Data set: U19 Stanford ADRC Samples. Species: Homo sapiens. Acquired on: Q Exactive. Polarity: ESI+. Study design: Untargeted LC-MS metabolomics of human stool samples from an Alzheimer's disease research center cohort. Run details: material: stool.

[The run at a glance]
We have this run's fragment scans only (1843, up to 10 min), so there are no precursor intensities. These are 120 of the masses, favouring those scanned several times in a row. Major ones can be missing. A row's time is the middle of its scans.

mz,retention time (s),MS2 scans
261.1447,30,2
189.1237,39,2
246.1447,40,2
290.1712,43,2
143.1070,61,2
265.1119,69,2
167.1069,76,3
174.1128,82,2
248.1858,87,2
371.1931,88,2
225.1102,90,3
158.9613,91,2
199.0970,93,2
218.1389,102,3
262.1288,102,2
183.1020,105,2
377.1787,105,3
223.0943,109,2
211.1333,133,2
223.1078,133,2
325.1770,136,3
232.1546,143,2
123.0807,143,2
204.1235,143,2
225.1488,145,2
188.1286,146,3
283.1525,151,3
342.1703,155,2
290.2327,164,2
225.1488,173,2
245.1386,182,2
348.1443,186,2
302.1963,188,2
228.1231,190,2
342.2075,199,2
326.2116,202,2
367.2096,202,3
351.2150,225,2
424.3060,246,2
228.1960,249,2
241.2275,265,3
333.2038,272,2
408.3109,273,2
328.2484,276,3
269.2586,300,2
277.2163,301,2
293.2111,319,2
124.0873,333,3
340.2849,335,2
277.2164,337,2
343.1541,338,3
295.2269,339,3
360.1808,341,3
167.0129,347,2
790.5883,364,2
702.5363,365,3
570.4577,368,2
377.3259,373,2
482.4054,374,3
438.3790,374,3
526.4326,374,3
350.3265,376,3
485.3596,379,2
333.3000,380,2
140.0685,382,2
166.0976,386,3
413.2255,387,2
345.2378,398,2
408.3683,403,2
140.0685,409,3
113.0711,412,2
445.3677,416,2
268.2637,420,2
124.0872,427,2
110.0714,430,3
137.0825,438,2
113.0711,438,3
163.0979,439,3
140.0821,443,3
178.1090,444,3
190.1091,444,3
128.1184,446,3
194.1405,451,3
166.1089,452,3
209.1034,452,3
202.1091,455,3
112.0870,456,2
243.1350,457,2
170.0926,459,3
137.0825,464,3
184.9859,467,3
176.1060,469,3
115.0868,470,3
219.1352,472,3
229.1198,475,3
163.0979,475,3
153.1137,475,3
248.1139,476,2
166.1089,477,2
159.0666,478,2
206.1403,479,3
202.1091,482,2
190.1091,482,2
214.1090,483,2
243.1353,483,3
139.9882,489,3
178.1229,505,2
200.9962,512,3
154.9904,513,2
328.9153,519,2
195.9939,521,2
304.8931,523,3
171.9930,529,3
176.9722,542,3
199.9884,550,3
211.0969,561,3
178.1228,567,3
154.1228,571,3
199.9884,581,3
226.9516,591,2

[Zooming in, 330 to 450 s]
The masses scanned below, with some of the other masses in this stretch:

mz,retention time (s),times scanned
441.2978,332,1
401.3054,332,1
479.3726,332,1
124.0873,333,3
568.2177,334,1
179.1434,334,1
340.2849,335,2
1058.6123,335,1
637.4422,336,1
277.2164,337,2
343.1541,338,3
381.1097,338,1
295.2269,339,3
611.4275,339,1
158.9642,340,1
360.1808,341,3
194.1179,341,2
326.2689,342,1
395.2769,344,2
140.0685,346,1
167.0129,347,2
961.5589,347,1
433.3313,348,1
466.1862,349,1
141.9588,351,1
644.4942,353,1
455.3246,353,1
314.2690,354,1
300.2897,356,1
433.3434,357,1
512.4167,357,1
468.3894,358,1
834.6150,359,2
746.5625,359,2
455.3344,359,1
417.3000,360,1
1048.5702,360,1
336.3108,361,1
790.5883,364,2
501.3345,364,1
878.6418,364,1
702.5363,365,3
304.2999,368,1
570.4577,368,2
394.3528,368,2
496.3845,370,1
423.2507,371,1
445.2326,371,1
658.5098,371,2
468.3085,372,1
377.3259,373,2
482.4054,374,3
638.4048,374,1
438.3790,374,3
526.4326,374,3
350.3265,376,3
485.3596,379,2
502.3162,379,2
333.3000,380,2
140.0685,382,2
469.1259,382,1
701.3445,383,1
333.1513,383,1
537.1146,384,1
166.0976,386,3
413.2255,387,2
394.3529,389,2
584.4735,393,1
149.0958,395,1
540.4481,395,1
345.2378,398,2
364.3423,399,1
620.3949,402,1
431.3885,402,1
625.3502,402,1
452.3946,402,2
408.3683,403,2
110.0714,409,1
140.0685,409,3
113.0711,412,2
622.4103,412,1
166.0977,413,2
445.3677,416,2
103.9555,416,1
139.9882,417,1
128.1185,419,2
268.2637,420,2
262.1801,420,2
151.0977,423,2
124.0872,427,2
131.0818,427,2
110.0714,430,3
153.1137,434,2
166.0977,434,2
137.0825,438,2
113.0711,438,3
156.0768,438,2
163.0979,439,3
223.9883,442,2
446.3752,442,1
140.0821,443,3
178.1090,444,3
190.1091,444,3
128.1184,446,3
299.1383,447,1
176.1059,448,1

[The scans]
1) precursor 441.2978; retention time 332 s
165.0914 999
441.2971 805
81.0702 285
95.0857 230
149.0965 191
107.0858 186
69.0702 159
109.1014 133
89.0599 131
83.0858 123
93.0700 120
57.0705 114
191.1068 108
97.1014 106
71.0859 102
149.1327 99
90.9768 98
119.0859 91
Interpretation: Best ion formula, uncertain: C26H42NaO4+. (p = 0.51).
Fragment ions: m/z 57.0705 C4H9+ | m/z 69.0702 C5H9+ | m/z 71.0859 C5H11+ | m/z 81.0702 C6H9+ | m/z 83.0858 C6H11+ | m/z 93.0700 C7H9+ | m/z 95.0857 C7H11+ | m/z 97.1014 C7H13+ | m/z 107.0858 C8H11+ | m/z 109.1014 C8H13+ | m/z 119.0859 C9H11+ | m/z 149.0965 C10H13O+ | m/z 149.1327 C11H17+ | m/z 165.0914 C10H13O2+ | m/z 191.1068 C12H15O2+ | m/z 441.2971 precursor
Chance of each structure for C26H42O4 [M+Na]+: 11'-Carboxy-alpha-chromanol, Cc1c(C)c2c(c(C)c1O)CCC(C)(CCCC(C)CCCC(C)CCC(=O)O)O2, p=0.29 | Cc1c(C)c2c(c(C)c1OCOCO)CCC(C)(C=CCC(C)CCCC(C)C)O2, p=0.11 | not listed, p=0.60

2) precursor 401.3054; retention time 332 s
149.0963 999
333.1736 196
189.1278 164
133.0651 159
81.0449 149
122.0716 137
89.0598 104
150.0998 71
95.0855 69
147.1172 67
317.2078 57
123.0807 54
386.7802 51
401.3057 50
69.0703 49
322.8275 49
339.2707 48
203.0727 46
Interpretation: Best ion formula, uncertain: C26H41O3+. (p = 0.86).
Fragment ions: m/z 69.0703 C5H9+ | m/z 95.0855 C7H11+ | m/z 123.0807 C8H11O+ | m/z 133.0651 C9H9O+ | m/z 147.1172 C11H15+ | m/z 149.0963 C10H13O+ | m/z 189.1278 C13H17O+ | m/z 401.3057 precursor
Chance of each structure: Maxacalcitol, C=C1C(=CC=C2CCCC3(C)C2CCC3C(C)OCCC(C)(C)O)CC(O)CC1O as [M+H-H2O]+, p=0.26 | CCCCOC1=CC2=CCC3C(CCC4(C)C(OC(=O)CC)CCC34)C2(C)CC1 as [M+H]+, p=0.07 | not listed, p=0.67

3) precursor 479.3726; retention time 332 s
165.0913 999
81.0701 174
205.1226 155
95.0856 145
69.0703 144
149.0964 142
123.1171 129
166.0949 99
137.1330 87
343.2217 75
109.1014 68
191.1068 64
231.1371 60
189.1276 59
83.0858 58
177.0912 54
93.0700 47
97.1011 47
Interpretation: C29H51O5+; most likely C29H50O5 as [M+H]+. No structure assigned. (p = 0.96). Likely class: Prenol lipids.
Fragment ions: m/z 69.0703 C5H9+ | m/z 81.0701 C6H9+ | m/z 83.0858 C6H11+ | m/z 93.0700 C7H9+ | m/z 95.0856 C7H11+ | m/z 97.1011 C7H13+ | m/z 109.1014 C8H13+ | m/z 123.1171 C9H15+ | m/z 137.1330 C10H17+ | m/z 149.0964 C10H13O+ | m/z 165.0913 C10H13O2+ | m/z 177.0912 C11H13O2+ | m/z 189.1276 C13H17O+ | m/z 191.1068 C12H15O2+ | m/z 205.1226 C13H17O2+

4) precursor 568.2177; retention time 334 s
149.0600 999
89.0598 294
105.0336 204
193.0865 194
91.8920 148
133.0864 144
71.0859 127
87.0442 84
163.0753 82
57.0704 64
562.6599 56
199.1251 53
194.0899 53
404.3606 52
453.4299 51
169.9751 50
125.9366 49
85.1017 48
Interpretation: C30H34NO10+; most likely C30H30O10 as [M+NH4]+. No structure assigned. This scan alone may not settle the call. (p = 0.91).
Fragment ions: m/z 57.0704 C4H9+ | m/z 71.0859 C5H11+ | m/z 85.1017 C6H13+ | m/z 87.0442 C4H7O2+ | m/z 89.0598 C4H9O2+ | m/z 105.0336 C7H5O+ | m/z 133.0864 C6H13O3+ | m/z 149.0600 C9H9O2+ | m/z 163.0753 C10H11O2+ | m/z 193.0865 C11H13O3+
Chance of each structure for C30H30O10 [M+NH4]+: O=C(OCCOCCOC(=O)c1ccccc1C(=O)OCCOCCOC(=O)c1ccccc1)c1ccccc1 (in silico), p=0.17 | not listed, p=0.83

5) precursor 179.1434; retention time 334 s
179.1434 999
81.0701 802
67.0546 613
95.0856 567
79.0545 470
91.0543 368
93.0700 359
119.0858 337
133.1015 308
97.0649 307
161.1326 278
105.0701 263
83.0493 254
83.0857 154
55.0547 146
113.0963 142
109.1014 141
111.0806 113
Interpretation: Composition C12H19O+; not identified further. (p = 1.00).
Fragment ions: m/z 55.0547 C4H7+ | m/z 67.0546 C5H7+ | m/z 79.0545 C6H7+ | m/z 81.0701 C6H9+ (C6H10O lost) | m/z 83.0493 C5H7O+ (C7H12 lost) | m/z 83.0857 C6H11+ (C6H8O lost) | m/z 91.0543 C7H7+ (C5H12O lost) | m/z 93.0700 C7H9+ (C5H10O lost) | m/z 95.0856 C7H11+ (C5H8O lost) | m/z 97.0649 C6H9O+ (C6H10 lost) | m/z 105.0701 C8H9+ (C4H10O lost) | m/z 109.1014 C8H13+ (C4H6O lost) | m/z 111.0806 C7H11O+ (C5H8 lost) | m/z 113.0963 C7H13O+ (C5H6 lost) | m/z 119.0858 C9H11+ (C3H8O lost) | m/z 133.1015 C10H13+ (C2H6O lost) | m/z 161.1326 C12H17+ (H2O lost) | m/z 179.1434 precursor

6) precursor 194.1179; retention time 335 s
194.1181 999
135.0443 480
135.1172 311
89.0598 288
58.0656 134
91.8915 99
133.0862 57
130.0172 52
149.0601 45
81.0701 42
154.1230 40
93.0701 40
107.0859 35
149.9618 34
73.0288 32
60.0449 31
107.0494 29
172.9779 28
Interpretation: Best ion formula, uncertain: C11H16NO2+. (p = 0.80).
Fragment ions: m/z 58.0656 C3H8N+ | m/z 60.0449 C2H6NO+ | m/z 73.0288 C3H5O2+ | m/z 81.0701 C6H9+ | m/z 93.0701 C7H9+ | m/z 107.0494 C7H7O+ (C4H9NO lost) | m/z 107.0859 C8H11+ (C3H5NO2 lost) | m/z 135.0443 C8H7O2+ (C3H9N lost) | m/z 135.1172 C10H15+ (CHNO2 lost) | m/z 149.0601 C9H9O2+ (C2H7N lost) | m/z 194.1181 precursor

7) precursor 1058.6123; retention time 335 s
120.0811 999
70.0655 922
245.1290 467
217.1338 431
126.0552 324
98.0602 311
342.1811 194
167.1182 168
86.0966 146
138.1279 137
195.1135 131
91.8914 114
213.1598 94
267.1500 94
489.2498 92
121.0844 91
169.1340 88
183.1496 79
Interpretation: C56H84N9O9S+; most likely C56H83N9O9S as [M+H]+. No structure assigned. (p = 0.83). Likely class: Carboxylic acids and derivatives.
Fragment ions: m/z 70.0655 C4H8N+ | m/z 86.0966 C5H12N+ | m/z 98.0602 C5H8NO+ | m/z 120.0811 C8H10N+ | m/z 126.0552 C6H8NO2+ | m/z 138.1279 C9H16N+ | m/z 167.1182 C9H15N2O+ | m/z 169.1340 C9H17N2O+ | m/z 183.1496 C10H19N2O+ | m/z 213.1598 C11H21N2O2+ | m/z 217.1338 C13H17N2O+
Chance of each structure for C56H83N9O9S [M+H]+: Cyclolinopeptide B, CCC(C)C1NC(=O)C(C(C)C)NC(=O)C(Cc2ccccc2)NC(=O)C(Cc2ccccc2)NC(=O)C2CCCN2C(=O)C2CCCN2C(=O)C(C(C)CC)NC(=O)C(CC(C)C)NC(=O)C(CCSC)NC1=O, p=0.28 | CCC(C)C1NC(=O)C(CCSC)NC(=O)C(C(C)CC)NC(=O)C(C(C)C)NC(=O)C(Cc2ccccc2)NC(=O)C(Cc2ccccc2)NC(=O)C2CCCN2C(=O)C2CCCN2C(=O)C(C(C)CC)NC1=O, p=0.04 | not listed, p=0.68

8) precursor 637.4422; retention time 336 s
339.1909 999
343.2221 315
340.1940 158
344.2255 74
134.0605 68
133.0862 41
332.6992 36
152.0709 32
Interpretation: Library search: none. Ranked ion formulas (unconfirmed): C35H61N2O8+ 0.49.

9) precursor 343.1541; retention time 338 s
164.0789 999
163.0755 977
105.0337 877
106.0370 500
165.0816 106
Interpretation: Composition C20H23O5+; not identified further. (p = 0.97). Likely class: Benzene and substituted derivatives. This scan alone may not settle the call.
Fragment ions: m/z 105.0337 C7H5O+ | m/z 163.0755 C10H11O2+

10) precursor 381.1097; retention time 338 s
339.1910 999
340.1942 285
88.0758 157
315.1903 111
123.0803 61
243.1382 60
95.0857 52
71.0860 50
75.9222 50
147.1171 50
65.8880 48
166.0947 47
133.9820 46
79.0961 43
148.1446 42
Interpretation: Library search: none. No confident formula. Low-mass fragments fit 123.0803 C8H11O+, 95.0857 C7H11+, 88.0758 C4H10NO+, 71.0860 C5H11+.

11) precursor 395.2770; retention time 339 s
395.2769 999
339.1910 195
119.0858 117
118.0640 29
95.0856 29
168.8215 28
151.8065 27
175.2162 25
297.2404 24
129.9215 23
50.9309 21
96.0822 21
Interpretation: Best ion formula, uncertain: C21H40NaO5+. This ion alone may not settle the call.

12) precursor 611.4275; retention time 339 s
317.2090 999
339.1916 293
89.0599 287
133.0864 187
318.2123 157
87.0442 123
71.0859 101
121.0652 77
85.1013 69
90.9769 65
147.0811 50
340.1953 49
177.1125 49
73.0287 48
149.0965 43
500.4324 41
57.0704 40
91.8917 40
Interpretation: Tentatively the lipid FA 18:3;O (C18H30O3, [2M+Na]+). This ion alone may not settle the call. (p = 0.50).
Fragment ions: m/z 57.0704 C4H9+ | m/z 71.0859 C5H11+ | m/z 73.0287 C3H5O2+ | m/z 85.1013 C6H13+ | m/z 87.0442 C4H7O2+ | m/z 121.0652 C8H9O+ | m/z 147.0811 C10H11O+ | m/z 149.0965 C10H13O+ | m/z 317.2090 C18H30NaO3+

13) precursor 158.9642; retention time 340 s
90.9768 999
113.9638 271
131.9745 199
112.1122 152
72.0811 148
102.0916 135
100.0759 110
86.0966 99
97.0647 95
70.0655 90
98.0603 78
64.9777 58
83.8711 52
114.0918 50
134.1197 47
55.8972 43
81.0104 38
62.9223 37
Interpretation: Reads as salt cluster ion. This scan alone may not settle the call. (p = 0.78)

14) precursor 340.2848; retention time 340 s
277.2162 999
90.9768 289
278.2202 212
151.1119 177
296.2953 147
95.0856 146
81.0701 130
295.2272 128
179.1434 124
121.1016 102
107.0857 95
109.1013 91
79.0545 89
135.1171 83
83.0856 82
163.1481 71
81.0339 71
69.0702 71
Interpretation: C20H38NO3+; most likely C20H34O3 as [M+NH4]+. No structure assigned. (p = 0.86).
Fragment ions: m/z 69.0702 C5H9+ | m/z 79.0545 C6H7+ | m/z 81.0339 C5H5O+ | m/z 81.0701 C6H9+ | m/z 83.0856 C6H11+ | m/z 95.0856 C7H11+ | m/z 107.0857 C8H11+ | m/z 109.1013 C8H13+ | m/z 121.1016 C9H13+ | m/z 135.1171 C10H15+ | m/z 151.1119 C10H15O+ | m/z 163.1481 C12H19+ | m/z 179.1434 C12H19O+ | m/z 277.2162 C18H29O2+ | m/z 295.2272 C18H31O3+ (C2H7N lost) | m/z 296.2953 C19H38NO+ (CO2 lost)
Chance of each structure for C20H34O3 [M+NH4]+: ethyl 9-(5-pentylfuran-2-yl)nonanoate, CCCCCc1ccc(CCCCCCCCC(=O)OCC)o1, p=0.07 | not listed, p=0.93

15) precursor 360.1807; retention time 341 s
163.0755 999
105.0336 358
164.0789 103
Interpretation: Tentatively Di(propylene glycol) dibenzoate, CC(COCC(C)OC(=O)c1ccccc1)OC(=O)c1ccccc1 (C20H22O5, [M+NH4]+). (p = 0.63). Likely class: Benzene and substituted derivatives.
Fragment ions: m/z 105.0336 C7H5O+ | m/z 163.0755 C10H11O2+
Chance of each structure for C20H22O5 [M+NH4]+: Di(propylene glycol) dibenzoate, CC(COCC(C)OC(=O)c1ccccc1)OC(=O)c1ccccc1, p=0.63 | 2-(2-benzoyloxypropoxy)propyl benzoate, CC(COC(=O)c1ccccc1)OCC(C)OC(=O)c1ccccc1, p=0.14 | 2-(1-benzoyloxypropan-2-yloxy)propyl benzoate, CC(COC(=O)c1ccccc1)OC(C)COC(=O)c1ccccc1, p=0.06 | 3-(3-benzoyloxypropoxy)propyl benzoate, O=C(OCCCOCCCOC(=O)c1ccccc1)c1ccccc1, p=0.04 | not listed, p=0.13

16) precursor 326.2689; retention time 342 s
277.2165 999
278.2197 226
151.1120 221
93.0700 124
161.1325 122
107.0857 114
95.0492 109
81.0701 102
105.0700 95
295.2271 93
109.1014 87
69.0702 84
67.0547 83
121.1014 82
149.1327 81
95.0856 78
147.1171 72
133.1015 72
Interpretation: Composition C19H36NO3+; not identified further. (p = 0.99).
Fragment ions: m/z 67.0547 C5H7+ | m/z 69.0702 C5H9+ | m/z 81.0701 C6H9+ | m/z 93.0700 C7H9+ | m/z 95.0492 C6H7O+ | m/z 95.0856 C7H11+ | m/z 105.0700 C8H9+ | m/z 107.0857 C8H11+ | m/z 109.1014 C8H13+ | m/z 121.1014 C9H13+ | m/z 133.1015 C10H13+ | m/z 147.1171 C11H15+ | m/z 149.1327 C11H17+ | m/z 151.1120 C10H15O+ | m/z 161.1325 C12H17+ | m/z 277.2165 C18H29O2+ | m/z 295.2271 C18H31O3+ (CH5N lost)

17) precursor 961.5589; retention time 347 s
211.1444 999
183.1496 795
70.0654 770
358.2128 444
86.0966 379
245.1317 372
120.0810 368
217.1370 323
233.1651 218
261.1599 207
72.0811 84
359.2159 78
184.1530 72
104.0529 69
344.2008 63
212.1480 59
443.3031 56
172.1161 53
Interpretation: Composition C51H77N8O8S+; not identified further. (p = 0.92). Likely class: Carboxylic acids and derivatives.
Fragment ions: m/z 70.0654 C4H8N+ | m/z 72.0811 C4H10N+ | m/z 86.0966 C5H12N+ | m/z 104.0529 C4H10NS+ | m/z 120.0810 C8H10N+ | m/z 172.1161 C9H18NS+ | m/z 183.1496 C10H19N2O+ | m/z 217.1370 C10H21N2OS+ | m/z 233.1651 C14H21N2O+ | m/z 261.1599 C15H21N2O2+

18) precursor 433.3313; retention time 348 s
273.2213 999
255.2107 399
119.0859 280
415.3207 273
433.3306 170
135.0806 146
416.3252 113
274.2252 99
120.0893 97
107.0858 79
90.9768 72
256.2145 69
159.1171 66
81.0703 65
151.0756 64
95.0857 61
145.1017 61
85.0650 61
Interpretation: Composition C27H45O4+; not identified further. (p = 1.00).
Fragment ions: m/z 81.0703 C6H9+ | m/z 85.0650 C5H9O+ | m/z 95.0857 C7H11+ | m/z 107.0858 C8H11+ | m/z 119.0859 C9H11+ | m/z 135.0806 C9H11O+ | m/z 145.1017 C11H13+ | m/z 151.0756 C9H11O2+ | m/z 159.1171 C12H15+ | m/z 255.2107 C19H27+ | m/z 273.2213 C19H29O+ | m/z 415.3207 C27H43O3+ (H2O lost) | m/z 433.3306 precursor

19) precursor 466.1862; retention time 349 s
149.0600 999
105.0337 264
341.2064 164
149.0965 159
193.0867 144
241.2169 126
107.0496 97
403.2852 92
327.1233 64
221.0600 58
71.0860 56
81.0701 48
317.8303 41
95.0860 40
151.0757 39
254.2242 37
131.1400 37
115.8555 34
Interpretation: C26H28NO7+; most likely C26H24O7 as [M+NH4]+. No structure assigned. (p = 0.91).
Fragment ions: m/z 71.0860 C5H11+ | m/z 81.0701 C6H9+ | m/z 95.0860 C7H11+ | m/z 105.0337 C7H5O+ | m/z 107.0496 C7H7O+ | m/z 149.0600 C9H9O2+ | m/z 149.0965 C10H13O+ | m/z 193.0867 C11H13O3+ | m/z 221.0600 C15H9O2+ | m/z 327.1233 C19H19O5+
Chance of each structure for C26H24O7 [M+NH4]+: O=C(OCCOCCOC(=O)c1ccccc1COC(=O)c1ccccc1)c1ccccc1 (in silico), p=0.11 | not listed, p=0.89

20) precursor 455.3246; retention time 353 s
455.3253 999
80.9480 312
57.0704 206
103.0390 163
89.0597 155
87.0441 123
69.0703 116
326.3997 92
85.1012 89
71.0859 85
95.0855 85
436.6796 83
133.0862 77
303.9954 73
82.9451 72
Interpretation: C26H44N2NaO3+; most likely C26H44N2O3 as [M+Na]+. No structure assigned. (p = 0.82). Likely class: Carboxylic acids and derivatives. This ion alone may not settle the call.
Fragment ions: m/z 57.0704 C4H9+ | m/z 69.0703 C5H9+ | m/z 71.0859 C5H11+ | m/z 85.1012 C6H13+ | m/z 87.0441 C4H7O2+ | m/z 95.0855 C7H11+ | m/z 103.0390 C4H7O3+ | m/z 455.3253 precursor

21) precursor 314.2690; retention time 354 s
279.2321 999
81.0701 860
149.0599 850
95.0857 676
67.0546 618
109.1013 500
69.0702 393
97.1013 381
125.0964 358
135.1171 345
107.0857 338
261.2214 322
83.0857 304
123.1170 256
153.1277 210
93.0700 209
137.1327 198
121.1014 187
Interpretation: Composition C18H36NO3+; not identified further. (p = 1.00).
Fragment ions: m/z 67.0546 C5H7+ | m/z 69.0702 C5H9+ | m/z 81.0701 C6H9+ | m/z 83.0857 C6H11+ | m/z 93.0700 C7H9+ | m/z 95.0857 C7H11+ | m/z 97.1013 C7H13+ | m/z 107.0857 C8H11+ | m/z 109.1013 C8H13+ | m/z 121.1014 C9H13+ | m/z 123.1170 C9H15+ | m/z 125.0964 C8H13O+ | m/z 135.1171 C10H15+ | m/z 137.1327 C10H17+ | m/z 153.1277 C10H17O+ | m/z 261.2214 C18H29O+ (2 H2O + NH3 lost) | m/z 279.2321 C18H31O2+ (H2O + NH3 lost)

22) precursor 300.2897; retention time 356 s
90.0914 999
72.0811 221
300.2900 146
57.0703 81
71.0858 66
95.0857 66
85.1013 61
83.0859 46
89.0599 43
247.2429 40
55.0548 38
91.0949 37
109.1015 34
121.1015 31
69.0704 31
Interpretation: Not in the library, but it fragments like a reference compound (CCCCCCCCCCCCCC(=O)NC(CCC)C(=O)O) offset by -27.9949 = -CO. Likely C18H37NO2, observed as [M+H]+. The formula is firmer than the structure.
Fragment ions: m/z 55.0548 C4H7+ | m/z 57.0703 C4H9+ | m/z 69.0704 C5H9+ | m/z 71.0858 C5H11+ | m/z 72.0811 C4H10N+ | m/z 83.0859 C6H11+ | m/z 85.1013 C6H13+ | m/z 90.0914 C4H12NO+ | m/z 95.0857 C7H11+ | m/z 109.1015 C8H13+ | m/z 121.1015 C9H13+ | m/z 300.2900 precursor

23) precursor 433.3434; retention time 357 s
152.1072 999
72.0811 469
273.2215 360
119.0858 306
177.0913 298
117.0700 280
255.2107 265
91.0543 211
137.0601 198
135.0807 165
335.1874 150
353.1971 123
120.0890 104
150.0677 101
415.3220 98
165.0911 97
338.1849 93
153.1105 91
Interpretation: Comes out with scan 20, and together they fit one molecule, C26H44N2O3, as [M+Na]+ there and [M+H]+ here. The ion is then C26H45N2O3+.
Fragment ions: m/z 72.0811 C4H10N+ | m/z 91.0543 C7H7+ | m/z 117.0700 C9H9+ | m/z 119.0858 C9H11+ | m/z 135.0807 C9H11O+ | m/z 137.0601 C8H9O2+ | m/z 150.0677 C9H10O2+• | m/z 152.1072 C9H14NO+ | m/z 165.0911 C10H13O2+ | m/z 177.0913 C11H13O2+ | m/z 255.2107 C19H27+ | m/z 273.2215 C19H29O+
Chance of each structure for C26H44N2O3 [M+H]+: CCCCCCCCCCCC(=O)NC(C(=O)NC(CO)Cc1ccccc1)C(C)C (in silico), p=0.18 | not listed, p=0.82

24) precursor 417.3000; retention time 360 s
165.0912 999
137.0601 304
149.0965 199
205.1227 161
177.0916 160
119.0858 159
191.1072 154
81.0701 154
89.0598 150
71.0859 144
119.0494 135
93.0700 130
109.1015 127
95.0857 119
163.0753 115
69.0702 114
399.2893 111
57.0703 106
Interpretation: Composition C26H41O4+; not identified further. (p = 1.00).
Fragment ions: m/z 57.0703 C4H9+ | m/z 69.0702 C5H9+ | m/z 71.0859 C5H11+ | m/z 81.0701 C6H9+ | m/z 93.0700 C7H9+ | m/z 95.0857 C7H11+ | m/z 109.1015 C8H13+ | m/z 119.0494 C8H7O+ | m/z 119.0858 C9H11+ | m/z 137.0601 C8H9O2+ | m/z 149.0965 C10H13O+ | m/z 163.0753 C10H11O2+ | m/z 165.0912 C10H13O2+ | m/z 177.0916 C11H13O2+ | m/z 191.1072 C12H15O2+ | m/z 205.1227 C13H17O2+ | m/z 399.2893 C26H39O3+ (H2O lost)

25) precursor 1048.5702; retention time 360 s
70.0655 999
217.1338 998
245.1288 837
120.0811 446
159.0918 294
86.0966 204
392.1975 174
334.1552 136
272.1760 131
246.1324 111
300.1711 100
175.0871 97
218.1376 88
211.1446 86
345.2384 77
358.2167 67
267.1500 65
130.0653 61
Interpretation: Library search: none. No confident formula. Low-mass fragments fit 159.0918 C10H11N2+, 130.0653 C9H8N+, 120.0811 C8H10N+, 86.0966 C5H12N+, 70.0655 C4H8N+. Commonly read as 159.0918 (tryptophan immonium), 120.0811 (phenylalanine immonium), 86.0966 (leucine or isoleucine immonium), though other structures fit.

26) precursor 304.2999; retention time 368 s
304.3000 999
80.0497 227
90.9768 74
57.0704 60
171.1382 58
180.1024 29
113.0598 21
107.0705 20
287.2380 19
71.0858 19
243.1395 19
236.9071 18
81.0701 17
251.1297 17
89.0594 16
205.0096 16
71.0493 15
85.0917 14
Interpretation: Likely Cetylpyridinium, CCCCCCCCCCCCCCCC[n+]1ccccc1 or a close isomer (C21H38N, [M]+). (p = 0.82). Likely class: Pyridines and derivatives. This scan alone may not settle the call.
Fragment ions: m/z 57.0704 C4H9+ | m/z 71.0858 C5H11+ | m/z 80.0497 C5H6N+ | m/z 81.0701 C6H9+ | m/z 304.3000 precursor

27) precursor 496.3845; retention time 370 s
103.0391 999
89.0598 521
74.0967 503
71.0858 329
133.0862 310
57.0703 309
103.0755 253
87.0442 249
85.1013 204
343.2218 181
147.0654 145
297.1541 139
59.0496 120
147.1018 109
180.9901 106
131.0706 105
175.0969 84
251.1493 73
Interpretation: Composition C25H54NO8+; not identified further. (p = 0.93). Likely class: Carboxylic acids and derivatives.
Fragment ions: m/z 57.0703 C4H9+ | m/z 59.0496 C3H7O+ | m/z 71.0858 C5H11+ | m/z 85.1013 C6H13+ | m/z 87.0442 C4H7O2+ | m/z 89.0598 C4H9O2+ | m/z 103.0391 C4H7O3+ | m/z 103.0755 C5H11O2+ | m/z 131.0706 C6H11O3+ | m/z 133.0862 C6H13O3+ | m/z 147.0654 C6H11O4+ | m/z 147.1018 C7H15O3+ | m/z 175.0969 C8H15O4+ | m/z 251.1493 C11H23O6+ | m/z 297.1541 C12H25O8+

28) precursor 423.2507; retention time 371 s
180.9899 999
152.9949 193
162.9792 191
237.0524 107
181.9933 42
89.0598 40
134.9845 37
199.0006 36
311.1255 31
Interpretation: Likely dibutyl 2-dibutoxyphosphorylbutanedioate, CCCCOC(=O)CC(C(=O)OCCCC)P(=O)(OCCCC)OCCCC (C20H39O7P, [M+H]+). (p = 0.75).
Fragment ions: m/z 152.9949 C3H6O5P+ | m/z 162.9792 C4H4O5P+ | m/z 180.9899 C4H6O6P+ | m/z 237.0524 C8H14O6P+
Chance of each structure for C20H39O7P [M+H]+: dibutyl 2-dibutoxyphosphorylbutanedioate, CCCCOC(=O)CC(C(=O)OCCCC)P(=O)(OCCCC)OCCCC, p=0.75 | not listed, p=0.25

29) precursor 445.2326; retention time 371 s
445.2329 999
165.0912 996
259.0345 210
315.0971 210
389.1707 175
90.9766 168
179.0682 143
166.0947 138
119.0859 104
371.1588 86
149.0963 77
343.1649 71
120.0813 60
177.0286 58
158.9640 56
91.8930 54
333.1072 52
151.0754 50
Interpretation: Appears at about the same time as scan 28, and the two masses fit one molecule, C20H39O7P, as [M+H]+ there and [M+Na]+ here. The ion is then C20H39NaO7P+.
Fragment ions: m/z 119.0859 C9H11+ | m/z 149.0963 C10H13O+ | m/z 151.0754 C9H11O2+ | m/z 165.0912 C10H13O2+ | m/z 177.0286 C4H11NaO4P+ | m/z 179.0682 C8H12NaO3+ | m/z 259.0345 C8H13NaO6P+ | m/z 315.0971 C12H21NaO6P+ | m/z 333.1072 C12H23NaO7P+ | m/z 343.1649 C15H29NaO5P+ | m/z 371.1588 C16H29NaO6P+ (C4H10O lost) | m/z 389.1707 C16H31NaO7P+ (C4H8 lost) | m/z 445.2329 precursor
Chance of each structure for C20H39O7P [M+Na]+: dibutyl 2-dibutoxyphosphorylbutanedioate, CCCCOC(=O)CC(C(=O)OCCCC)P(=O)(OCCCC)OCCCC, p=0.35 | CC(C)COC(=O)CC(C(=O)OCC(C)C)P(=O)(OCC(C)C)OCC(C)C (in silico), p=0.04 | not listed, p=0.61

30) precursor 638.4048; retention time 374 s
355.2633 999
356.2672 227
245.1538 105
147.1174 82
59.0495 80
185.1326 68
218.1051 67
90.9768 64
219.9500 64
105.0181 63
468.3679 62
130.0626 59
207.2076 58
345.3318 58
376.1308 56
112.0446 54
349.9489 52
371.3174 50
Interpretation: Best ion formula, uncertain: C38H56NO7+. (p = 0.60).
Fragment ions: m/z 59.0495 C3H7O+ | m/z 105.0181 C3H5O4+ | m/z 147.1174 C11H15+ | m/z 185.1326 C14H17+ | m/z 245.1538 C16H21O2+ | m/z 355.2633 C24H35O2+ | m/z 371.3174 C22H43O4+ | m/z 468.3679 C27H50NO5+

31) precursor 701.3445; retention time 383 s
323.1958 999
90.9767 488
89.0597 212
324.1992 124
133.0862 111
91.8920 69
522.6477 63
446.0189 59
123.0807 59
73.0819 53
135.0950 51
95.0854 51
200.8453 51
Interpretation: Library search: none. No confident formula. Low-mass fragments fit 133.0862 C6H13O3+, 123.0807 C8H11O+, 95.0854 C7H11+, 89.0597 C4H9O2+. Commonly read as 89.0597 (polyethylene glycol unit), though other structures fit.

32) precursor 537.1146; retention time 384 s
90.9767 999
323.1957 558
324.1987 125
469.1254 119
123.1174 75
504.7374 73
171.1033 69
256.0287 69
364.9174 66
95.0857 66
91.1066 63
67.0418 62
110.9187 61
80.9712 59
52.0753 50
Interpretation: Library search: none. No confident formula. Low-mass fragments fit 123.1174 C9H15+, 95.0857 C7H11+.

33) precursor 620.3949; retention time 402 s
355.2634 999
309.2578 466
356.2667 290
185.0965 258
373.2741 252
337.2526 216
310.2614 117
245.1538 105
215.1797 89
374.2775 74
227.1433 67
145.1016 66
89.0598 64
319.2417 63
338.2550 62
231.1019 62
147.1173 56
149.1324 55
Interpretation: C38H54NO6+; most likely C38H50O6 as [M+NH4]+. No structure assigned. (p = 0.93). Likely class: Steroids and steroid derivatives.
Fragment ions: m/z 145.1016 C11H13+ | m/z 147.1173 C11H15+ | m/z 149.1324 C11H17+ | m/z 185.0965 C13H13O+ | m/z 215.1797 C16H23+ | m/z 227.1433 C16H19O+ | m/z 231.1019 C14H15O3+ | m/z 245.1538 C16H21O2+ | m/z 309.2578 C23H33+ | m/z 319.2417 C24H31+ | m/z 337.2526 C24H33O+ | m/z 355.2634 C24H35O2+ | m/z 373.2741 C24H37O3+
Chance of each structure for C38H50O6 [M+NH4]+: COc1ccc2cc(C(C)C(=O)OC3CCC4(C)C(CCC5C4CC(=O)C4(C)C(C(C)CCC(=O)O)CCC54)C3)ccc2c1 (in silico), p=0.21 | not listed, p=0.79

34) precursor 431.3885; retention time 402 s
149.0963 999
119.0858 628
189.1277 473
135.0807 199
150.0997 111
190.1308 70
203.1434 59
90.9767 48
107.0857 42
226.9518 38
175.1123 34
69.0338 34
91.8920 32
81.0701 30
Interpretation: Composition C29H51O2+; not identified further. (p = 0.96).
Fragment ions: m/z 107.0857 C8H11+ | m/z 119.0858 C9H11+ | m/z 135.0807 C9H11O+ | m/z 149.0963 C10H13O+ | m/z 189.1277 C13H17O+ | m/z 203.1434 C14H19O+

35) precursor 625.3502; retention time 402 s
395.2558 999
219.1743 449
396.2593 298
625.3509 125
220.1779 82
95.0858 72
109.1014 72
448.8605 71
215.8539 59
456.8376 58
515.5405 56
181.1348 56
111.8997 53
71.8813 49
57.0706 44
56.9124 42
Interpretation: Elutes with scan 33, and the two masses fit one molecule, C38H50O6, as [M+NH4]+ there and [M+Na]+ here. So this ion is probably C38H50NaO6+.
Fragment ions: m/z 57.0706 C4H9+ | m/z 95.0858 C7H11+ | m/z 109.1014 C8H13+ | m/z 219.1743 C15H23O+ | m/z 395.2558 C24H36NaO3+ | m/z 625.3509 precursor

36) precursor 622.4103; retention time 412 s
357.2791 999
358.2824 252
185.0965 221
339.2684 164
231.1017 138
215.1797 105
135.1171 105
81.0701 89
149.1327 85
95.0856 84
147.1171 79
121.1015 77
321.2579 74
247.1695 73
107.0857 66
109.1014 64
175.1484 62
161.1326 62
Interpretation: C38H56NO6+; most likely C38H52O6 as [M+NH4]+. No structure assigned. (p = 0.94). Likely class: Steroids and steroid derivatives.
Fragment ions: m/z 81.0701 C6H9+ | m/z 95.0856 C7H11+ | m/z 107.0857 C8H11+ | m/z 109.1014 C8H13+ | m/z 121.1015 C9H13+ | m/z 135.1171 C10H15+ | m/z 147.1171 C11H15+ | m/z 149.1327 C11H17+ | m/z 161.1326 C12H17+ | m/z 175.1484 C13H19+ | m/z 185.0965 C13H13O+ | m/z 215.1797 C16H23+ | m/z 231.1017 C14H15O3+ | m/z 247.1695 C16H23O2+ | m/z 321.2579 C24H33+ | m/z 339.2684 C24H35O+ | m/z 357.2791 C24H37O2+
Chance of each structure for C38H52O6 [M+NH4]+: COc1ccc2cc(C(C)C(=O)OC3CCC4(C)C(C3)CC(O)C3C4CCC4(C)C(C(C)CCC(=O)O)CCC34)ccc2c1 (in silico), p=0.09 | COc1ccc2cc(C(C)C(=O)OC3CCC4(C)C(CCC5C4CC(O)C4(C)C(C(C)CCC(=O)O)CCC54)C3)ccc2c1 (in silico), p=0.03 | not listed, p=0.88

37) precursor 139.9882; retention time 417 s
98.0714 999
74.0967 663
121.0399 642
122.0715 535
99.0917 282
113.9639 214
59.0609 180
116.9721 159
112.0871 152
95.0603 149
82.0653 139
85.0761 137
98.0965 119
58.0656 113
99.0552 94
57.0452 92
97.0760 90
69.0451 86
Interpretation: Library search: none. No confident formula.

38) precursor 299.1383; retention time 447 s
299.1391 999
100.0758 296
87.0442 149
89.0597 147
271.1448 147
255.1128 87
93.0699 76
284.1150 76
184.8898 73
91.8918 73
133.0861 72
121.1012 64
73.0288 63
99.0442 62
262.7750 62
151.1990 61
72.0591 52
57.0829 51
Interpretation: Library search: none. No confident formula. Precursor loses CO to 271.1448. Low-mass fragments fit 133.0861 C6H13O3+, 121.1012 C9H13+, 100.0758 C5H10NO+, 99.0442 C5H7O2+, 93.0699 C7H9+, 89.0597 C4H9O2+, 87.0442 C4H7O2+, 73.0288 C3H5O2+. Commonly read as 133.0861 (polyethylene glycol unit), 89.0597 (polyethylene glycol unit), though other structures fit.

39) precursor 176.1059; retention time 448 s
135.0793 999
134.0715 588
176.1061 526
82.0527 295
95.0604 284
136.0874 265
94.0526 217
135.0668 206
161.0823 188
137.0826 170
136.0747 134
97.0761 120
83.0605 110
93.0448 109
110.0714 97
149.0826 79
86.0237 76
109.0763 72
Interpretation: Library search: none. No confident formula. Low-mass fragments fit 161.0823 C8H9N4+, 149.0826 C7H9N4+, 137.0826 C6H9N4+, 136.0874 C7H10N3+, 135.0668 C6H7N4+, 134.0715 C7H8N3+, 110.0714 C5H8N3+, 109.0763 C6H9N2+.

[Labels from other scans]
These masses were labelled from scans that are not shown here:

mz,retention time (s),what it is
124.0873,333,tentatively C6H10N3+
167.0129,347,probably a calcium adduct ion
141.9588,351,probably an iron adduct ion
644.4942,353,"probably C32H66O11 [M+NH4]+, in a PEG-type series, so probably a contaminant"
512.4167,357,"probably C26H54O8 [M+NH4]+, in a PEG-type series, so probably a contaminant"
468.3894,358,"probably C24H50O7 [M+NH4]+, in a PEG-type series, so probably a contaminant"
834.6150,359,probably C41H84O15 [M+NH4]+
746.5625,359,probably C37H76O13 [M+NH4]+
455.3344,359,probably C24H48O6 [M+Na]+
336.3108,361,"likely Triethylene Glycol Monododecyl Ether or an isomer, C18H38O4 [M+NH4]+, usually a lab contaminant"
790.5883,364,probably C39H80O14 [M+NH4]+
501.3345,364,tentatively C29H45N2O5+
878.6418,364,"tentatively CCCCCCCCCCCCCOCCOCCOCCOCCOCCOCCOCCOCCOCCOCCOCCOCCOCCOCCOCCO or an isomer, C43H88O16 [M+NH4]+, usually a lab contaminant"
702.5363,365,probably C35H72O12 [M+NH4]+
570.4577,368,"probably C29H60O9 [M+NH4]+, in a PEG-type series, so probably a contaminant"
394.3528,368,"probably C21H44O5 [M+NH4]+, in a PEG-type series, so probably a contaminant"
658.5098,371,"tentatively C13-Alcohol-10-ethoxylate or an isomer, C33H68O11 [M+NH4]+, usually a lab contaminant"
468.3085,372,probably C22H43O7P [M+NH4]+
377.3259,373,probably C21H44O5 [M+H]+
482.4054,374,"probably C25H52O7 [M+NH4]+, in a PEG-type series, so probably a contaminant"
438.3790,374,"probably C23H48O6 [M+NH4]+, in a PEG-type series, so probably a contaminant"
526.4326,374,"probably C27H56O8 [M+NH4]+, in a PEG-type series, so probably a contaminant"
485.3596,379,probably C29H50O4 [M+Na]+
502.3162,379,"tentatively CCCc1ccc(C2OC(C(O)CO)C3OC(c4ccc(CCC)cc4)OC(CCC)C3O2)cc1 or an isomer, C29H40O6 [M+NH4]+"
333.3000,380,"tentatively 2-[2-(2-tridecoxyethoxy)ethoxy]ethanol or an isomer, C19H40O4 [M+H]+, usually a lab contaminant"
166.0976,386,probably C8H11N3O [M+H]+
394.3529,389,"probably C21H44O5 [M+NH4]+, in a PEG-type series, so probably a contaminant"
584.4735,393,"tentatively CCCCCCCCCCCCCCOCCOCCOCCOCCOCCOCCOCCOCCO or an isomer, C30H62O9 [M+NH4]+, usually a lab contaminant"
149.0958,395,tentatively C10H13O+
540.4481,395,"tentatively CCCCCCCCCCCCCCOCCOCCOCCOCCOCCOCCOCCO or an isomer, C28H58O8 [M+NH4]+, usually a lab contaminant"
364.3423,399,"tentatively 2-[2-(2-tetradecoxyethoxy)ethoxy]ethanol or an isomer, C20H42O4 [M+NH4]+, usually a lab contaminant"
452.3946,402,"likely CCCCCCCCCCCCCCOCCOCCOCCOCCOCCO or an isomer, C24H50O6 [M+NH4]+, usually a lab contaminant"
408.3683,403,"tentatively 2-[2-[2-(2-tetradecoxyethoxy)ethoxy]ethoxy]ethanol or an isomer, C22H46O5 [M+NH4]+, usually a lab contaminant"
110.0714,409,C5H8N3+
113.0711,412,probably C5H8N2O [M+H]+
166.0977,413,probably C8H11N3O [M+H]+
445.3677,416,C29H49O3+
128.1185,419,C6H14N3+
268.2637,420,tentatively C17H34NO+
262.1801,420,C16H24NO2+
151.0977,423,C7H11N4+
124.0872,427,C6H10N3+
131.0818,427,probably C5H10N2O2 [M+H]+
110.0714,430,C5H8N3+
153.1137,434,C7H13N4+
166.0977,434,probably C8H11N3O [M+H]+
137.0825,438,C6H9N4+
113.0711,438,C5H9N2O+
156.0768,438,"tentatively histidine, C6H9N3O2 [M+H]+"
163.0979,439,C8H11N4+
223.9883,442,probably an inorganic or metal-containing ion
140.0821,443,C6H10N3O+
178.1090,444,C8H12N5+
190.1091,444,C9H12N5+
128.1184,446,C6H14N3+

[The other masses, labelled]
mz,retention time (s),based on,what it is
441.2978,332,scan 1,tentatively C26H42NaO4+
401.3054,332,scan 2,tentatively C26H41O3+
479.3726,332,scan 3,probably C29H50O5 [M+H]+
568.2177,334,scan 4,probably C30H30O10 [M+NH4]+
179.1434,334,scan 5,C12H19O+
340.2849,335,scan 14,probably C20H34O3 [M+NH4]+
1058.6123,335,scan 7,probably C56H83N9O9S [M+H]+
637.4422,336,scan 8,not assigned
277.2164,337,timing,probably [M+H-H2O]+ of the molecule that gives 611.4275 (tentatively FA 18:3;O)
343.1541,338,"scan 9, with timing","probably [M+H]+ of the molecule that gives 360.1808 (tentatively Di(propylene glycol) dibenzoate), usually a lab contaminant"
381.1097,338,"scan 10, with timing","probably [M+K]+ of the molecule that gives 360.1808 (tentatively Di(propylene glycol) dibenzoate), usually a lab contaminant"
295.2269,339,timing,probably [M+H]+ of the molecule that gives 611.4275 (tentatively FA 18:3;O)
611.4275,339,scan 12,"tentatively FA 18:3;O, C18H30O3 [2M+Na]+"
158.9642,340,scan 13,probably a salt cluster ion
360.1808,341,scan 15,"tentatively Di(propylene glycol) dibenzoate, C20H22O5 [M+NH4]+, usually a lab contaminant"
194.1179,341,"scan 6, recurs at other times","tentatively C11H16NO2+ (perhaps background, or a peak's tail)"
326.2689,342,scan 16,C19H36NO3+
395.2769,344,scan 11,tentatively C21H40NaO5+
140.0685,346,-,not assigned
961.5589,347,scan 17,C51H77N8O8S+
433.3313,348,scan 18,C27H45O4+
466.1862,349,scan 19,probably C26H24O7 [M+NH4]+
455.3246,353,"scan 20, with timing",probably [M+Na]+ of the molecule that gives 433.3434 (C26H44N2O3)
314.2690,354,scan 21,C18H36NO3+
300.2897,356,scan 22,probably C18H37NO2 [M+H]+
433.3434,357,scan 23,probably C26H44N2O3 [M+H]+
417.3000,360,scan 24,C26H41O4+
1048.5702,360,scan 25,not assigned
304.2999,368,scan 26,"likely Cetylpyridinium or an isomer, C21H38N [M]+, usually a lab contaminant"
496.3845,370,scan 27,"C25H54NO8+, in a PEG-type series, so probably a contaminant"
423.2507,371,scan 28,"likely dibutyl 2-dibutoxyphosphorylbutanedioate, C20H39O7P [M+H]+, usually a lab contaminant"
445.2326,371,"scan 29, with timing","probably [M+Na]+ of the molecule that gives 423.2507 (likely dibutyl 2-dibutoxyphosphorylbutanedioate), usually a lab contaminant"
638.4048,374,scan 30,tentatively C38H56NO7+
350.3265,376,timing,"probably [M+NH4]+ of the molecule that gives 333.3000 (tentatively 2-[2-(2-tridecoxyethoxy)ethoxy]ethanol or an isomer), usually a lab contaminant"
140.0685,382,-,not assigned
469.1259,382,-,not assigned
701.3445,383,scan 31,not assigned
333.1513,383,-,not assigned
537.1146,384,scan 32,not assigned
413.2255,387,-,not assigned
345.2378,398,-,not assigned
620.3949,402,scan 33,probably C38H50O6 [M+NH4]+
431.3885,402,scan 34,C29H51O2+
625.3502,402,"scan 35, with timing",probably [M+Na]+ of the molecule that gives 620.3949 (C38H50O6)
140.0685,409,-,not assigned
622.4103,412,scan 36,probably C38H52O6 [M+NH4]+
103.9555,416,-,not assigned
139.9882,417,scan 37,not assigned
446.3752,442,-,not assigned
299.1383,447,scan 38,not assigned
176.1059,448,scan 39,not assigned

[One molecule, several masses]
- At 339 s, 3 masses probably come from one molecule, tentatively FA 18:3;O (C18H30O3): 611.4275 [2M+Na]+, 295.2269 [M+H]+ and 277.2164 [M+H-H2O]+.
- At 341 s, 3 masses probably come from one molecule, tentatively Di(propylene glycol) dibenzoate (C20H22O5), usually a lab contaminant: 360.1808 [M+NH4]+, 343.1541 [M+H]+ and 381.1097 [M+K]+.
- At 357 s, 2 masses probably come from one molecule, C26H44N2O3: 433.3434 [M+H]+ and 455.3246 [M+Na]+.
- At 371 s, 2 masses probably come from one molecule, likely dibutyl 2-dibutoxyphosphorylbutanedioate (C20H39O7P), usually a lab contaminant: 423.2507 [M+H]+ and 445.2326 [M+Na]+.
- At 380 s, 2 masses probably come from one molecule, tentatively 2-[2-(2-tridecoxyethoxy)ethoxy]ethanol or an isomer (C19H40O4), usually a lab contaminant: 333.3000 [M+H]+ and 350.3265 [M+NH4]+.
- At 402 s, 2 masses probably come from one molecule, C38H50O6: 620.3949 [M+NH4]+ and 625.3502 [M+Na]+.